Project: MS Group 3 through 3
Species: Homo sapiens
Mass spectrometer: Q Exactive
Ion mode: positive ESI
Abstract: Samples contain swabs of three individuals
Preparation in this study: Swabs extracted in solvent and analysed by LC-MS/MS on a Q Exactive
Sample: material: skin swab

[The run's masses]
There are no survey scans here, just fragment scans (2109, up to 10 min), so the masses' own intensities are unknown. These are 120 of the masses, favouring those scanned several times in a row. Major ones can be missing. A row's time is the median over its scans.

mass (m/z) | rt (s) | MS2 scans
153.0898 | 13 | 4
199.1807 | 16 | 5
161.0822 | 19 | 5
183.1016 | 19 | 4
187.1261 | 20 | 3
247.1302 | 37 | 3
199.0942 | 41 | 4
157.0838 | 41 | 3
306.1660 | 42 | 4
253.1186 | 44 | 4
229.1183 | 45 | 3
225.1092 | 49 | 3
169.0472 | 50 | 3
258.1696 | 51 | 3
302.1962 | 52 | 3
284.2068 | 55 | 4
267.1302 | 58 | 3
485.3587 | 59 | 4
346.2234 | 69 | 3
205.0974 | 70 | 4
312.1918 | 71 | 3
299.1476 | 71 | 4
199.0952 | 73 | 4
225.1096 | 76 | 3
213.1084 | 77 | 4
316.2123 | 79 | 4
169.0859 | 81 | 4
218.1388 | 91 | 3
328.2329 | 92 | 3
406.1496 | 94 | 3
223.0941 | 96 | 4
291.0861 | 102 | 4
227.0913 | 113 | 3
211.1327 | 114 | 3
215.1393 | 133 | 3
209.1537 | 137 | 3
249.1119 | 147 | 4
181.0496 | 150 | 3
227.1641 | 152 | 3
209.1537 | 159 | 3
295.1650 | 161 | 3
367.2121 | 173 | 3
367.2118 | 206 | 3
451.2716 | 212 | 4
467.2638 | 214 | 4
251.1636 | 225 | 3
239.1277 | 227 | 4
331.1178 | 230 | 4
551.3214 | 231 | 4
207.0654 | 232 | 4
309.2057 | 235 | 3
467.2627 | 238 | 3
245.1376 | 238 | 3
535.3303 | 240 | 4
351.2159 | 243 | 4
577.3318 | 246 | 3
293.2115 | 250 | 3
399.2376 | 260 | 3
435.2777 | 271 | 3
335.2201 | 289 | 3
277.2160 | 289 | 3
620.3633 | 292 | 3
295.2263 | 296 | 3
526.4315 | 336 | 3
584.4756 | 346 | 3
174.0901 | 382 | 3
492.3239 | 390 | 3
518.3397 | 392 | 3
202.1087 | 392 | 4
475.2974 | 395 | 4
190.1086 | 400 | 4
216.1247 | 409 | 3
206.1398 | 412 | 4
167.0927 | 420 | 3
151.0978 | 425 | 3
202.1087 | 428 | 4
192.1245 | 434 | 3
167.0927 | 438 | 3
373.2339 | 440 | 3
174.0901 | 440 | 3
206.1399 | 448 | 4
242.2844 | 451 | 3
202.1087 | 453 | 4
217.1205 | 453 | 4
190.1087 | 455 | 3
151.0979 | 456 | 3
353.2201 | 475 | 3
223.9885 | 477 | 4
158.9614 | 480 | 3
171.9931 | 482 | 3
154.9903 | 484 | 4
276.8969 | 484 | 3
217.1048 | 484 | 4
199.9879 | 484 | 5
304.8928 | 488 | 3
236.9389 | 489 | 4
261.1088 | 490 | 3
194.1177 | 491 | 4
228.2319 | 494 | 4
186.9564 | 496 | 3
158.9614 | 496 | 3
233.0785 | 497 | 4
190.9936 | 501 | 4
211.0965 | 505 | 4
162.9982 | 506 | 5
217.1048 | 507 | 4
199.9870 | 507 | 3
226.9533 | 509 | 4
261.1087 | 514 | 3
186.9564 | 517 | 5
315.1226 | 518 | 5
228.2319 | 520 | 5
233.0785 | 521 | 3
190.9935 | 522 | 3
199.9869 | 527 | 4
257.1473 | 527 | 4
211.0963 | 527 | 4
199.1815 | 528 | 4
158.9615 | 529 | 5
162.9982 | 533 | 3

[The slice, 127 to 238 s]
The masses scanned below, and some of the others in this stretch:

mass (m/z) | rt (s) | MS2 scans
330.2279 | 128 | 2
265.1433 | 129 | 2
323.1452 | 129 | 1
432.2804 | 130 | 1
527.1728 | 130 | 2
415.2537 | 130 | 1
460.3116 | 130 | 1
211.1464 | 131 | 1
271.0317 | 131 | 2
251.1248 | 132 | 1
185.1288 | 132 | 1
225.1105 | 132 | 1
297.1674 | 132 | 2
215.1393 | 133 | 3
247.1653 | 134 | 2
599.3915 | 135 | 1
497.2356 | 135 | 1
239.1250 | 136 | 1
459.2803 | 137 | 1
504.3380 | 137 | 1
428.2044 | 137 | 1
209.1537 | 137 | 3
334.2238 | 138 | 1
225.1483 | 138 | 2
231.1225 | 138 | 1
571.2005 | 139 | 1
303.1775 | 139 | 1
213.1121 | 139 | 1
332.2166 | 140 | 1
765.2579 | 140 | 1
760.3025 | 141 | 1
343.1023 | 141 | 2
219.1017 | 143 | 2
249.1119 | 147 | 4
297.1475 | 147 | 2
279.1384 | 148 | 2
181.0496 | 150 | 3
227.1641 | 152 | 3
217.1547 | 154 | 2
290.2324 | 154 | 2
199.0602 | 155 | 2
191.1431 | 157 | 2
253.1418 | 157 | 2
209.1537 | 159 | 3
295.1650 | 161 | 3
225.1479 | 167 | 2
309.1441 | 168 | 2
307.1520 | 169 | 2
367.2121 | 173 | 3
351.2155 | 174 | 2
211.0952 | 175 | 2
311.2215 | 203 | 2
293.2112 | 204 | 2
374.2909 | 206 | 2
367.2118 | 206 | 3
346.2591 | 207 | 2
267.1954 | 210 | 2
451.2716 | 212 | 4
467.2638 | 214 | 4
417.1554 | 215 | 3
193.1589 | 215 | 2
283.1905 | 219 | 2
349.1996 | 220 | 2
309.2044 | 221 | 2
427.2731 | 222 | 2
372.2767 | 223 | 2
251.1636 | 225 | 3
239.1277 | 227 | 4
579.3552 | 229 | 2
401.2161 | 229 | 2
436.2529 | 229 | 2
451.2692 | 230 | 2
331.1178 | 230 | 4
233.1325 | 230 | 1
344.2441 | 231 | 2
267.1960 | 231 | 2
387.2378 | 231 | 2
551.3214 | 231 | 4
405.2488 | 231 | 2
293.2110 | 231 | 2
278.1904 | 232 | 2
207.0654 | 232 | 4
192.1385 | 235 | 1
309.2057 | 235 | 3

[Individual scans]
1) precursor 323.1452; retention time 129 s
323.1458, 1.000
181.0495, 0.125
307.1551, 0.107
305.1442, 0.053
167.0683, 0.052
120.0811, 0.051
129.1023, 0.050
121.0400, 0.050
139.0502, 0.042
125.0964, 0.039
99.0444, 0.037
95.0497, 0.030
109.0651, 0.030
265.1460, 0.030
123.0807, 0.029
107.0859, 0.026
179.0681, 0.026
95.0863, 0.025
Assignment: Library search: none. No formula scored well. Low-mass fragments fit 129.1023 C6H13N2O+, 120.0811 C8H10N+, 109.0651 C7H9O+, 107.0859 C8H11+, 99.0444 C5H7O2+, 95.0863 C7H11+, 95.0497 C6H7O+.

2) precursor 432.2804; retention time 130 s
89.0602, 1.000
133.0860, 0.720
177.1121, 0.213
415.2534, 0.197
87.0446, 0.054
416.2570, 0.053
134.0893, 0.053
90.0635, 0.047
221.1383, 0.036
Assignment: [M+NH4]+ of C18H38O10, probably Nonaethylene glycol, OCCOCCOCCOCCOCCOCCOCCOCCOCCO. Estimated probability 0.88. Class: Organooxygen compounds.
Possible structures for C18H38O10 [M+NH4]+ (probability): 0.88 Nonaethylene glycol, OCCOCCOCCOCCOCCOCCOCCOCCOCCO; 0.12 something else
Peak assignments: 87.0446 = C4H7O2+; 89.0602 = C4H9O2+ from *CCOCCO; 133.0860 = C6H13O3+ from *CCOCCOCCO; 177.1121 = C8H17O4+ from *CCOCCOCCOCCO; 415.2534 = C18H39O10+ (loss of NH3)

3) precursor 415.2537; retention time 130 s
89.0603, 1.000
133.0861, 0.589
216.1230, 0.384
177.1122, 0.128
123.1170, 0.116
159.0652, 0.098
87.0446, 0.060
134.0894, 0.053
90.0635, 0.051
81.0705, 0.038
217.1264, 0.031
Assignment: Elutes with scan 2, and together they fit one molecule, C18H38O10, as [M+NH4]+ there and [M+H]+ here. [M+H]+ of C18H38O10, probably Nonaethylene glycol, OCCOCCOCCOCCOCCOCCOCCOCCOCCO. Estimated probability 0.71.
Possible structures for C18H38O10 [M+H]+ (probability): 0.71 Nonaethylene glycol, OCCOCCOCCOCCOCCOCCOCCOCCOCCO; 0.29 something else
Peak assignments: 87.0446 = C4H7O2+; 89.0603 = C4H9O2+ from *CCOCCO; 123.1170 = C9H15+; 133.0861 = C6H13O3+ from *CCOCCOCCO; 159.0652 = C7H11O4+; 177.1122 = C8H17O4+ from *CCOCCOCCOCCO

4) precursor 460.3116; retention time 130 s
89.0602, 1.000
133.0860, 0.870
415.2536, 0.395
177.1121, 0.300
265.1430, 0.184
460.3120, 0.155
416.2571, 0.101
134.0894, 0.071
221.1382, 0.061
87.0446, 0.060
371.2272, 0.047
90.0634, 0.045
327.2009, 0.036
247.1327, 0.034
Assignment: Tentatively PEG-10EO, CCOCCOCCOCCOCCOCCOCCOCCOCCOCCO (C20H42O10, [M+NH4]+). Estimated probability 0.54.
Possible structures for C20H42O10 [M+NH4]+ (probability): 0.54 PEG-10EO, CCOCCOCCOCCOCCOCCOCCOCCOCCOCCO; 0.46 something else
Peak assignments: 87.0446 = C4H7O2+; 89.0602 = C4H9O2+; 133.0860 = C6H13O3+; 177.1121 = C8H17O4+; 221.1382 = C10H21O5+; 371.2272 = C16H35O9+ (loss of C4H11NO); 415.2536 = C18H39O10+ (loss of C2H7N); 460.3120 = C20H46NO10+ (precursor)

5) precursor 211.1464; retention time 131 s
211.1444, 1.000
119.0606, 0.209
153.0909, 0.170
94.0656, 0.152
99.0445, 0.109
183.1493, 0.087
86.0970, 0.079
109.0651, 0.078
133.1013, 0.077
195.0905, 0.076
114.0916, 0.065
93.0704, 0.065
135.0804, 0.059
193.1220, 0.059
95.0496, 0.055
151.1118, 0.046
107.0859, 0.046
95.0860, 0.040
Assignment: Tentative composition C11H19N2O2+. Estimated probability 0.80.
Peak assignments: 86.0970 = C5H12N+; 93.0704 = C7H9+; 94.0656 = C6H8N+; 95.0496 = C6H7O+; 95.0860 = C7H11+; 99.0445 = C5H7O2+; 107.0859 = C8H11+; 109.0651 = C7H9O+; 114.0916 = C6H12NO+ (loss of C5H7NO); 133.1013 = C10H13+ (loss of CH6N2O2); 135.0804 = C9H11O+ (loss of C2H8N2O); 151.1118 = C10H15O+ (loss of CH4N2O); 153.0909 = C9H13O2+ (loss of C2H6N2); 183.1493 = C10H19N2O+ (loss of CO); 211.1444 = C11H19N2O2+ (precursor)

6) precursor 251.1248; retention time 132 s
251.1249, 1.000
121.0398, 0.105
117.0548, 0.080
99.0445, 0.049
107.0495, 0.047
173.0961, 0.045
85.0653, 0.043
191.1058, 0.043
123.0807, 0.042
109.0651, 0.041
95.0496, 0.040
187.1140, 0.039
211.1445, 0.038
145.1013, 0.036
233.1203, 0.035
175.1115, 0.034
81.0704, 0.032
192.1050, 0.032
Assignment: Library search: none. No formula scored well. Low-mass fragments fit 117.0548 C5H9O3+, 109.0651 C7H9O+, 99.0445 C5H7O2+, 95.0496 C6H7O+, 85.0653 C5H9O+, 81.0704 C6H9+.

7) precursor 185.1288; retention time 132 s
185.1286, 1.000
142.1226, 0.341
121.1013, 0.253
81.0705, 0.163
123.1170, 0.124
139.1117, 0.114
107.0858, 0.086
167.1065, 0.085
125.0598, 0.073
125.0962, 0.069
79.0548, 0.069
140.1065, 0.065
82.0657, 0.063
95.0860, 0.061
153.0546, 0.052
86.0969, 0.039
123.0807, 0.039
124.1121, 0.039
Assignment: Tentative composition C9H17N2O2+. Another ion of the same compound would help confirm this. Estimated probability 0.89.
Peak assignments: 79.0548 = C6H7+; 81.0705 = C6H9+; 82.0657 = C5H8N+; 86.0969 = C5H12N+ (loss of C4H5NO2); 95.0860 = C7H11+ (loss of C2H6N2O2); 107.0858 = C8H11+ (loss of CH6N2O2); 124.1121 = C8H14N+ (loss of CH3NO2); 125.0598 = C7H9O2+ (loss of C2H8N2); 140.1065 = C8H14NO+ (loss of CH3NO); 142.1226 = C8H16NO+ (loss of HNCO); 185.1286 = C9H17N2O2+ (precursor)

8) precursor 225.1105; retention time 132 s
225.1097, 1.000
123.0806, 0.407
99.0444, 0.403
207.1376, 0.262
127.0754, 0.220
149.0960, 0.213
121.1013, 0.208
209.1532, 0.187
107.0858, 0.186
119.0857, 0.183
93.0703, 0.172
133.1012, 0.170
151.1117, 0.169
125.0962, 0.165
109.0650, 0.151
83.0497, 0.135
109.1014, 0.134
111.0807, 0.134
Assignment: Tentative composition C10H18NaO4+. This spectrum alone may not be enough to confirm it. Estimated probability 0.66.
Peak assignments: 83.0497 = C5H7O+; 93.0703 = C7H9+; 99.0444 = C5H7O2+; 107.0858 = C8H11+; 109.0650 = C7H9O+; 109.1014 = C8H13+; 111.0807 = C7H11O+; 119.0857 = C9H11+; 121.1013 = C9H13+; 127.0754 = C7H11O2+ (loss of C3H7NaO2); 133.1012 = C10H13+; 149.0960 = C10H13O+; 151.1117 = C10H15O+; 225.1097 = C10H18NaO4+ (precursor)

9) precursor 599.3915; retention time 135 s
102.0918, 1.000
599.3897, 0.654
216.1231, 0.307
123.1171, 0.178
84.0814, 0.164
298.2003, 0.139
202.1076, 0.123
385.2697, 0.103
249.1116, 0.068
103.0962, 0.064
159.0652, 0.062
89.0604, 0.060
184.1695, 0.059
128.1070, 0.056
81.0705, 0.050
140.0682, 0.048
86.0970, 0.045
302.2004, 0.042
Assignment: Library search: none. Tentative formulas, best first: C31H55N2O9+ 0.08. Low-mass fragments fit 128.1070 C7H14NO+, 123.1171 C9H15+, 102.0918 C5H12NO+, 89.0604 C4H9O2+, 84.0814 C5H10N+.

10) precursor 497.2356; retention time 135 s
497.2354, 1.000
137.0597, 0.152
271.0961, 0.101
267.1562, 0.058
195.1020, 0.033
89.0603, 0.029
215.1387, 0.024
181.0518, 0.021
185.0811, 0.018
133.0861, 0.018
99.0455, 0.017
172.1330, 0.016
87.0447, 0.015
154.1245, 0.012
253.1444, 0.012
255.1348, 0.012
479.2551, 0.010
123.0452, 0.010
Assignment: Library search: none. No formula scored well. Low-mass fragments fit 133.0861 C6H13O3+, 89.0603 C4H9O2+, 87.0447 C4H7O2+.

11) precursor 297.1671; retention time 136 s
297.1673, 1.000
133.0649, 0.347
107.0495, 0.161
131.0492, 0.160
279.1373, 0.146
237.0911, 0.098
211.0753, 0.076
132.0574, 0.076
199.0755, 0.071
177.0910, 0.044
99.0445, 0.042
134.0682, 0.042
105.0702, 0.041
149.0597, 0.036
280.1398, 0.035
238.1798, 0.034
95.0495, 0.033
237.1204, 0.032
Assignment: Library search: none. No formula scored well. Low-mass fragments fit 105.0702 C8H9+, 99.0445 C5H7O2+, 95.0495 C6H7O+.

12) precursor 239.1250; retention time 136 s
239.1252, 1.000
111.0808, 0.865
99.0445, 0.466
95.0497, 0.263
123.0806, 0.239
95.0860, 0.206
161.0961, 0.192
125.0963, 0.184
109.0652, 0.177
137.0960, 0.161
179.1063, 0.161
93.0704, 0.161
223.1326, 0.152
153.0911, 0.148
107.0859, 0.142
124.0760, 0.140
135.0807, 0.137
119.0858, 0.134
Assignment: Tentative composition C11H20NaO4+. Another ion of the same compound would help confirm this. Estimated probability 0.82.
Peak assignments: 93.0704 = C7H9+; 95.0497 = C6H7O+; 95.0860 = C7H11+; 99.0445 = C5H7O2+; 107.0859 = C8H11+; 109.0652 = C7H9O+; 111.0808 = C7H11O+; 119.0858 = C9H11+; 135.0807 = C9H11O+; 137.0960 = C9H13O+; 153.0911 = C9H13O2+; 161.0961 = C11H13O+; 179.1063 = C11H15O2+; 239.1252 = C11H20NaO4+ (precursor)

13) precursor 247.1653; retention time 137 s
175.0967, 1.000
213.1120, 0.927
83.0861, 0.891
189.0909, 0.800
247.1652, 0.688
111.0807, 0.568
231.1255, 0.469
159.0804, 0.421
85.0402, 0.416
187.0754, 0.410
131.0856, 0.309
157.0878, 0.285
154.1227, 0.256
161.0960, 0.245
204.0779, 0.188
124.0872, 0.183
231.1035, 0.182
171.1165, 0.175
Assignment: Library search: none. Tentative formulas, best first: C11H23N2O4+ 0.14. Low-mass fragments fit 111.0807 C7H11O+, 85.0402 C3H5N2O+, 83.0861 C6H11+.

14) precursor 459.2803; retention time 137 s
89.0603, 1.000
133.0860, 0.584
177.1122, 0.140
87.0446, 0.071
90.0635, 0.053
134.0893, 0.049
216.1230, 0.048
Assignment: Tentative: decaethylene glycol (C20H42O11, [M+H]+), OCCOCCOCCOCCOCCOCCOCCOCCOCCOCCO, or a close isomer.
Peak assignments: 87.0446 = C4H7O2+; 89.0603 = C4H9O2+; 133.0860 = C6H13O3+; 177.1122 = C8H17O4+

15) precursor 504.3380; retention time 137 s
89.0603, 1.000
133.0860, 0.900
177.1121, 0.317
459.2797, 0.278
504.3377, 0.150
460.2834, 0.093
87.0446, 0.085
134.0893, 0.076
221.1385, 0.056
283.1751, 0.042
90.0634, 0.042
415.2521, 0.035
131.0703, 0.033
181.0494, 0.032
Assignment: Tentatively CCOCCOCCOCCOCCOCCOCCOCCOCCOCCOCCO (C22H46O11, [M+NH4]+). Estimated probability 0.63. Class: Organooxygen compounds.
Possible structures for C22H46O11 [M+NH4]+ (probability): 0.63 CCOCCOCCOCCOCCOCCOCCOCCOCCOCCOCCO; 0.03 OCCOCCOCCOCCOCCCCOCCOCCOCCOCCOCCO; 0.34 something else
Peak assignments: 87.0446 = C4H7O2+; 89.0603 = C4H9O2+; 133.0860 = C6H13O3+; 177.1121 = C8H17O4+; 221.1385 = C10H21O5+; 283.1751 = C12H27O7+; 459.2797 = C20H43O11+ (loss of C2H7N); 504.3377 = C22H50NO11+ (precursor)

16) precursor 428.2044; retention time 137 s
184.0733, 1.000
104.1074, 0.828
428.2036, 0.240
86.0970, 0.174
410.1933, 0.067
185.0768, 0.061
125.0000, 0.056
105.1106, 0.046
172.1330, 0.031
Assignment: Probably LPC 9:1;O2, C17H34NO9P, as [M+H]+. Estimated probability 0.77.
Peak assignments: 86.0970 = C5H12N+; 104.1074 = C5H14NO+; 125.0000 = C2H6O4P+; 184.0733 = C5H15NO4P+; 410.1933 = C17H33NO8P+ (loss of H2O); 428.2036 = C17H35NO9P+ (precursor)

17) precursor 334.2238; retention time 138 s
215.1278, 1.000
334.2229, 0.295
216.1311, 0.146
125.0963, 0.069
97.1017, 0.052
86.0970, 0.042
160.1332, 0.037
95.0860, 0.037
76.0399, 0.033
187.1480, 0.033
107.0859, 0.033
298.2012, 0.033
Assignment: Tentative composition C16H32NO6+. A better scan would help confirm this. Estimated probability 0.74.
Peak assignments: 86.0970 = C5H12N+; 97.1017 = C7H13+; 215.1278 = C11H19O4+; 334.2229 = C16H32NO6+ (precursor)

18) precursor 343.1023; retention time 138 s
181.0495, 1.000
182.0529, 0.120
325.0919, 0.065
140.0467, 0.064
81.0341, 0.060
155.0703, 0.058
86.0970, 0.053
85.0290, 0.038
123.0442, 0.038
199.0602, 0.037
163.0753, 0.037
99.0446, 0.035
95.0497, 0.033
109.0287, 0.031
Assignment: Tentatively COc1cc(C(=O)OCC2OC(O)C(O)C(O)C2O)cc(OC)c1O or a related isomer (C15H20O10, [M+H-H2O]+). Estimated probability 0.57. Class: Tannins.
Peak assignments: 81.0341 = C5H5O+; 155.0703 = C8H11O3+; 181.0495 = C9H9O4+; 325.0919 = C15H17O8+ (loss of H2O)

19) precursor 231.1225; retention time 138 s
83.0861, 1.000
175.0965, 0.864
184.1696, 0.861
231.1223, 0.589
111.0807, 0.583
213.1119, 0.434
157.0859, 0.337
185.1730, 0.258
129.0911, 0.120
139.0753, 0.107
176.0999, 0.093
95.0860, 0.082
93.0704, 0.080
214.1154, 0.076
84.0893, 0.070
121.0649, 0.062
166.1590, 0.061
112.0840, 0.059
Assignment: C11H19O5+; most likely C11H18O5 as [M+H]+. No structure assigned. Estimated probability 0.81.
Possible structures for C11H18O5 [M+H]+ (probability): 0.23 8-(oxiran-2-ylmethoxy)-8-oxooctanoic acid, O=C(O)CCCCCCC(=O)OCC1CO1; 0.77 something else
Peak assignments: 83.0861 = C6H11+; 93.0704 = C7H9+; 95.0860 = C7H11+; 111.0807 = C7H11O+; 121.0649 = C8H9O+; 129.0911 = C7H13O2+; 139.0753 = C8H11O2+ (loss of C3H8O3); 157.0859 = C8H13O3+ (loss of C3H6O2); 175.0965 = C8H15O4+ (loss of C3H4O); 213.1119 = C11H17O4+ (loss of H2O); 231.1223 = C11H19O5+ (precursor)

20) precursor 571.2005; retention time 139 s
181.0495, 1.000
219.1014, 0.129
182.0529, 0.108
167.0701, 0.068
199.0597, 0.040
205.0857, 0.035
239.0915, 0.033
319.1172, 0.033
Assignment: C26H35O14+; most likely C26H34O14 as [M+H]+. No structure assigned. Estimated probability 0.88.
Peak assignments: 167.0701 = C9H11O3+; 181.0495 = C9H9O4+; 219.1014 = C13H15O3+

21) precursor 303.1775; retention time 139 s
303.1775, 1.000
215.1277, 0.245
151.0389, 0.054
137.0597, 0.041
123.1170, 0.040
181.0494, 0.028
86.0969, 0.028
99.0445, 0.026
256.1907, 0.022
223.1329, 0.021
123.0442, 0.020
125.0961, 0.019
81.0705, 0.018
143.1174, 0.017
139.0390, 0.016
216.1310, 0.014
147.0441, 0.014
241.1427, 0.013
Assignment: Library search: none. No formula scored well. Low-mass fragments fit 123.1170 C9H15+, 99.0445 C5H7O2+, 86.0969 C5H12N+, 81.0705 C6H9+.

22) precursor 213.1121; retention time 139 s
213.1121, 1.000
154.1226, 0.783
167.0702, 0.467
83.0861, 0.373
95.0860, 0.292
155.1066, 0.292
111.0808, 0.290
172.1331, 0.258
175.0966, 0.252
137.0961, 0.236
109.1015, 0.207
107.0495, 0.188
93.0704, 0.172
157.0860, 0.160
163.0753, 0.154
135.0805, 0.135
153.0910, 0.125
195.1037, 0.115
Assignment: Composition C11H17O4+; not identified further. Estimated probability 0.98.
Possible structures for C11H16O4 [M+H]+ (probability): 0.20 8-oxo-8-prop-2-ynoxyoctanoic acid, C#CCOC(=O)CCCCCCC(=O)O; 0.80 something else
Peak assignments: 83.0861 = C6H11+; 93.0704 = C7H9+; 95.0860 = C7H11+; 107.0495 = C7H7O+; 109.1015 = C8H13+; 111.0808 = C7H11O+; 135.0805 = C9H11O+ (loss of C2H6O3); 137.0961 = C9H13O+ (loss of C2H4O3); 153.0910 = C9H13O2+ (loss of C2H4O2); 155.1066 = C9H15O2+ (loss of C2H2O2); 157.0860 = C8H13O3+ (loss of C3H4O); 163.0753 = C10H11O2+; 167.0702 = C9H11O3+ (loss of C2H6O); 175.0966 = C8H15O4+ (loss of C3H2); 213.1121 = C11H17O4+ (precursor)

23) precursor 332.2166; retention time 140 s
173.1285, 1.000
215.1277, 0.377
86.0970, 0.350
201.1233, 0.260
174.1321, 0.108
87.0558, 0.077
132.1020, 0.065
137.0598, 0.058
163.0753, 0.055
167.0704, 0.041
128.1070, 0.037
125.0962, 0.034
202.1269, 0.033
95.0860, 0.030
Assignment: C15H30N3O5+; most likely C15H29N3O5 as [M+H]+. No structure assigned. Estimated probability 0.81.
Peak assignments: 86.0970 = C5H12N+; 87.0558 = C3H7N2O+; 132.1020 = C6H14NO2+; 137.0598 = C8H9O2+; 163.0753 = C10H11O2+; 167.0704 = C9H11O3+; 173.1285 = C8H17N2O2+; 201.1233 = C9H17N2O3+; 215.1277 = C11H19O4+

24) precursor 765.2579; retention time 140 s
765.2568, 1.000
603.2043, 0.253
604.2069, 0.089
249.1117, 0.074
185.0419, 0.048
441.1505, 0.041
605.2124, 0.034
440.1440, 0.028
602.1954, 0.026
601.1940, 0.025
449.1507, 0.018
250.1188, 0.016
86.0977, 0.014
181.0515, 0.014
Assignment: [M+Na]+ of C34H46O18; probably Eleutheroside E, COc1cc(C2OCC3C(c4cc(OC)c(OC5OC(CO)C(O)C(O)C5O)c(OC)c4)OCC23)cc(OC)c1OC1OC(CO)C(O)C(O)C1O or a near isomer. Estimated probability 0.85. Class: Lignan glycosides.
Peak assignments: 185.0419 = C6H10NaO5+; 249.1117 = C14H17O4+; 440.1440 = C22H25NaO8+•; 441.1505 = C22H26NaO8+; 449.1507 = C15H29O15+; 601.1940 = C21H38NaO18+; 602.1954 = C28H35NaO13+•; 603.2043 = C28H36NaO13+; 765.2568 = C34H46NaO18+ (precursor)

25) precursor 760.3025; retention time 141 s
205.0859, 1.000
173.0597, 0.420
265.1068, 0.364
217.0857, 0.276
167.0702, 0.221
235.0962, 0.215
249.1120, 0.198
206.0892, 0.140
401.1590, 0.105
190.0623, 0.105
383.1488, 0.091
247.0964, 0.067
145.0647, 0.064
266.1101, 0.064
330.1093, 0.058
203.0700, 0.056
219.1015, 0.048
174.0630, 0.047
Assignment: Elutes with scan 24, and together they fit one molecule, C34H46O18, as [M+Na]+ there and [M+NH4]+ here. [M+NH4]+ of Eleutheroside E (C34H46O18); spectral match. COc1cc(C2OCC3C(c4cc(OC)c(OC5OC(CO)C(O)C(O)C5O)c(OC)c4)OCC23)cc(OC)c1OC1OC(CO)C(O)C(O)C1O Regioisomers cannot be ruled out by MS2. (Lignans, neolignans and related compounds > Lignan glycosides).
Peak assignments: 145.0647 = C10H9O+; 167.0702 = C9H11O3+; 173.0597 = C11H9O2+; 190.0623 = C11H10O3+•; 203.0700 = C12H11O3+; 205.0859 = C12H13O3+; 217.0857 = C13H13O3+; 219.1015 = C13H15O3+; 235.0962 = C13H15O4+; 247.0964 = C14H15O4+; 265.1068 = C14H17O5+; 383.1488 = C22H23O6+; 401.1590 = C22H25O7+

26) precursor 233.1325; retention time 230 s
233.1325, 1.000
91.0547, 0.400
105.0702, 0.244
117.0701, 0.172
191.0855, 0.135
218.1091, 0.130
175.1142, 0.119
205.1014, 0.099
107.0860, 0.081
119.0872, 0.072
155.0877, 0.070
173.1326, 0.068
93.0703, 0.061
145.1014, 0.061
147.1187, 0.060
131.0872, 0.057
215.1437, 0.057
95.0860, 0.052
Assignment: Composition C18H17+; not identified further. Estimated probability 1.00.
Peak assignments: 91.0547 = C7H7+; 93.0703 = C7H9+; 95.0860 = C7H11+; 105.0702 = C8H9+; 107.0860 = C8H11+; 117.0701 = C9H9+; 145.1014 = C11H13+ (loss of C7H4); 191.0855 = C15H11+ (loss of C3H6); 205.1014 = C16H13+ (loss of C2H4); 218.1091 = C17H14+•; 233.1325 = C18H17+ (precursor)

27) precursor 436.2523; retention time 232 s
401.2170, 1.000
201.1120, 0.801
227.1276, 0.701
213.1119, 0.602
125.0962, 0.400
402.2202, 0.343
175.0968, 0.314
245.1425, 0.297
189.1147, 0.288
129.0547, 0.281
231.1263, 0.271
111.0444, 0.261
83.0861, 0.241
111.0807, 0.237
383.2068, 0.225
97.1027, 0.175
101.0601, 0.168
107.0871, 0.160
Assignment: Composition C20H38NO9+; not identified further. Estimated probability 1.00. Class: Glycerolipids.
Peak assignments: 83.0861 = C6H11+; 101.0601 = C5H9O2+; 111.0444 = C6H7O2+; 111.0807 = C7H11O+; 129.0547 = C6H9O3+; 175.0968 = C8H15O4+; 189.1147 = C12H15NO+•; 201.1120 = C10H17O4+; 213.1119 = C11H17O4+; 227.1276 = C12H19O4+; 231.1263 = C14H17NO2+•; 383.2068 = C20H31O7+ (loss of 2 H2O + NH3); 401.2170 = C20H33O8+ (loss of H2O + NH3)

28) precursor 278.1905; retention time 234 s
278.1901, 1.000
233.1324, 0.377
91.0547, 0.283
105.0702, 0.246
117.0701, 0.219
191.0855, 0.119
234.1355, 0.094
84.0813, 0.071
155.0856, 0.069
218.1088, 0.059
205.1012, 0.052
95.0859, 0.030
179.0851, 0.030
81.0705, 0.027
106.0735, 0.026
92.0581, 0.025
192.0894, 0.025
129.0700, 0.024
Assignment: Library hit: Amitriptyline; C20H23N; [M+H]+; CN(C)CCC=C1c2ccccc2CCc2ccccc21.
Peak assignments: 84.0813 = C5H10N+; 91.0547 = C7H7+ benzyl/tropylium; 105.0702 = C8H9+; 117.0701 = C9H9+; 129.0700 = C10H9+; 155.0856 = C12H11+; 179.0851 = C14H11+ (loss of C6H13N); 191.0855 = C15H11+ (loss of C5H13N); 205.1012 = C16H13+ from *C=C1c2ccccc2CCc2ccccc21; 218.1088 = C17H14+•; 233.1324 = C18H17+ (loss of C2H7N); 278.1901 = C20H24N+ (precursor)

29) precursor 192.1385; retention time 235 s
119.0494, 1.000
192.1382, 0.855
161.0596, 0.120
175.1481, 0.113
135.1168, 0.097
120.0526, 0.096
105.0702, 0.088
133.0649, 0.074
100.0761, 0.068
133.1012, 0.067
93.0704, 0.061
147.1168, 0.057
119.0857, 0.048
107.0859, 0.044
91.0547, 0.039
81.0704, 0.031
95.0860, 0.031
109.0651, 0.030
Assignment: Composition C12H18NO+; not identified further. Estimated probability 1.00.
Peak assignments: 93.0704 = C7H9+ (loss of C5H9NO); 100.0761 = C5H10NO+ (loss of C7H8); 105.0702 = C8H9+ (loss of C4H9NO); 107.0859 = C8H11+ (loss of C4H7NO); 119.0494 = C8H7O+ (loss of C4H11N); 119.0857 = C9H11+ (loss of C3H7NO); 133.0649 = C9H9O+ (loss of C3H9N); 133.1012 = C10H13+ (loss of C2H5NO); 135.1168 = C10H15+ (loss of C2H3NO); 147.1168 = C11H15+ (loss of CH3NO); 192.1382 = C12H18NO+ (precursor)

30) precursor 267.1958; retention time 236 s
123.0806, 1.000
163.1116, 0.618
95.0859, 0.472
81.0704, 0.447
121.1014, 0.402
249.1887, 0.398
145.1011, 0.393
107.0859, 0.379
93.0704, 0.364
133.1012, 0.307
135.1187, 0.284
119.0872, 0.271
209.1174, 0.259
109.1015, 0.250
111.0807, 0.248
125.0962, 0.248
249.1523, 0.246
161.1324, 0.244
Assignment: Composition C16H27O3+; not identified further. Estimated probability 0.93.
Peak assignments: 81.0704 = C6H9+; 93.0704 = C7H9+; 95.0859 = C7H11+; 107.0859 = C8H11+; 109.1015 = C8H13+; 111.0807 = C7H11O+; 121.1014 = C9H13+; 133.1012 = C10H13+; 145.1011 = C11H13+; 161.1324 = C12H17+; 163.1116 = C11H15O+; 209.1174 = C12H17O3+ (loss of C4H10)

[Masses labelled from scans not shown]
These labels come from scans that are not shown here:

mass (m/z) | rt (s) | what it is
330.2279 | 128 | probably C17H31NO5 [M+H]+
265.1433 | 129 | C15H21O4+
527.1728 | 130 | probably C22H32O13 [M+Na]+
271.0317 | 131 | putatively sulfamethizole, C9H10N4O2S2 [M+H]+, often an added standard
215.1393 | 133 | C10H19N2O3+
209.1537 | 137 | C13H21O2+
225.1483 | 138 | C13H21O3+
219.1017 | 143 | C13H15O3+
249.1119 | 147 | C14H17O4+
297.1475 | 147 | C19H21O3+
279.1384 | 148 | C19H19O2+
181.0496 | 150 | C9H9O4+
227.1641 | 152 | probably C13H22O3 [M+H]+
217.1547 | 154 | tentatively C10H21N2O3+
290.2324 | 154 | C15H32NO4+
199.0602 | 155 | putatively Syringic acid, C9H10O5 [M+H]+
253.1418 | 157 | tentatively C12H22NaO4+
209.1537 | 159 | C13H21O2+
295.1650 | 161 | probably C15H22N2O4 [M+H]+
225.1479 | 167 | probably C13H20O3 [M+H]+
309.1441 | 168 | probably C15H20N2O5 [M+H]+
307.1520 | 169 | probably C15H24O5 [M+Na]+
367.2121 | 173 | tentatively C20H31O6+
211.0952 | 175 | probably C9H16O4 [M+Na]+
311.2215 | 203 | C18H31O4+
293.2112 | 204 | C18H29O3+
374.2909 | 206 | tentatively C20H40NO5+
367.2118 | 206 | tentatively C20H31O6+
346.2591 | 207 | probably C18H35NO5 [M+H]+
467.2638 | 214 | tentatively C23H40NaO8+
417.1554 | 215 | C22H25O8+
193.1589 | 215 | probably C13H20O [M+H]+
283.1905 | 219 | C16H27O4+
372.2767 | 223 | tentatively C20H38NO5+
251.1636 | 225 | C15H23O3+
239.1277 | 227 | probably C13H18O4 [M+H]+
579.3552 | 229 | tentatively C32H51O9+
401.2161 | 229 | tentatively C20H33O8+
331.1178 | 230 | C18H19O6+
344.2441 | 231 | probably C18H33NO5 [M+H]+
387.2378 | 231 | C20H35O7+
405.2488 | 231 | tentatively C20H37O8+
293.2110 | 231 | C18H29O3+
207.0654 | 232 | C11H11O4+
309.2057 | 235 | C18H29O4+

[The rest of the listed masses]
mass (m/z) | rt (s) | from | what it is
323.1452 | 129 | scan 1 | unlabelled
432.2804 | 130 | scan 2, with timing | probably [M+NH4]+ of the molecule that gives 415.2537 (likely Nonaethylene glycol), usually a lab contaminant
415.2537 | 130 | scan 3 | likely Nonaethylene glycol, C18H38O10 [M+H]+, usually a lab contaminant
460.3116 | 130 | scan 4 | tentatively PEG-10EO, C20H42O10 [M+NH4]+, usually a lab contaminant
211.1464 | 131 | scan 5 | tentatively C11H19N2O2+
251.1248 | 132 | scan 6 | unlabelled
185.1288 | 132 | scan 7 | tentatively C9H17N2O2+
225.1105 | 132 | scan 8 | tentatively C10H18NaO4+
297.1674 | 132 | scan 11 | unlabelled
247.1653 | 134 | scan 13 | unlabelled
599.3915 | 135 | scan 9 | unlabelled
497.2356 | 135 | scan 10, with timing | probably [M+K]+ of the molecule that gives 459.2803 (tentatively decaethylene glycol or an isomer), usually a lab contaminant
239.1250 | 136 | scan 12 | tentatively C11H20NaO4+
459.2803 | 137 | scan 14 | tentatively decaethylene glycol or an isomer, C20H42O11 [M+H]+, usually a lab contaminant
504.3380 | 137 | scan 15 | tentatively CCOCCOCCOCCOCCOCCOCCOCCOCCOCCOCCO, C22H46O11 [M+NH4]+, usually a lab contaminant
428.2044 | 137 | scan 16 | likely LPC 9:1;O2, C17H34NO9P [M+H]+
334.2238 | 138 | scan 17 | tentatively C16H32NO6+
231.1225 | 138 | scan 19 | probably C11H18O5 [M+H]+
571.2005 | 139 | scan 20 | probably C26H34O14 [M+H]+
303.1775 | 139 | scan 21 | unlabelled
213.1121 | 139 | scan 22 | C11H17O4+
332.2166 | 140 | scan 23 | probably C15H29N3O5 [M+H]+
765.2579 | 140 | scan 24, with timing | probably [M+Na]+ of the molecule that gives 760.3025 (putatively Eleutheroside E or an isomer)
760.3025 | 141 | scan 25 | putatively Eleutheroside E or an isomer, C34H46O18 [M+NH4]+
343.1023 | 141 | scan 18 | tentatively COc1cc(C(=O)OCC2OC(O)C(O)C(O)C2O)cc(OC)c1O or an isomer, C15H20O10 [M+H-H2O]+
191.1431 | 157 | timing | probably [M+H-2H2O]+ of the molecule that gives 227.1641 (C13H22O3)
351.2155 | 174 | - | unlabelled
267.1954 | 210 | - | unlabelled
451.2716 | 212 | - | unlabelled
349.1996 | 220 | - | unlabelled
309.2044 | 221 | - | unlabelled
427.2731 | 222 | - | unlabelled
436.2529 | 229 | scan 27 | C20H38NO9+
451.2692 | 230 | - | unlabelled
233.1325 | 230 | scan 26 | C18H17+
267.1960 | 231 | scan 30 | C16H27O3+
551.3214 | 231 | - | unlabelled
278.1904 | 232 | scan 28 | putatively Amitriptyline, C20H23N [M+H]+
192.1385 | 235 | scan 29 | C12H18NO+

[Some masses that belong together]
- At 130 s, 2 masses probably come from one molecule, likely Nonaethylene glycol (C18H38O10), usually a lab contaminant: 415.2537 [M+H]+ and 432.2804 [M+NH4]+.
- At 137 s, 2 masses probably come from one molecule, tentatively decaethylene glycol or an isomer (C20H42O11), usually a lab contaminant: 459.2803 [M+H]+ and 497.2356 [M+K]+.
- At 141 s, 2 masses probably come from one molecule, putatively Eleutheroside E or an isomer (C34H46O18): 760.3025 [M+NH4]+ and 765.2579 [M+Na]+.
- At 152 s, 2 masses probably come from one molecule, C13H22O3: 227.1641 [M+H]+ and 191.1431 [M+H-2H2O]+.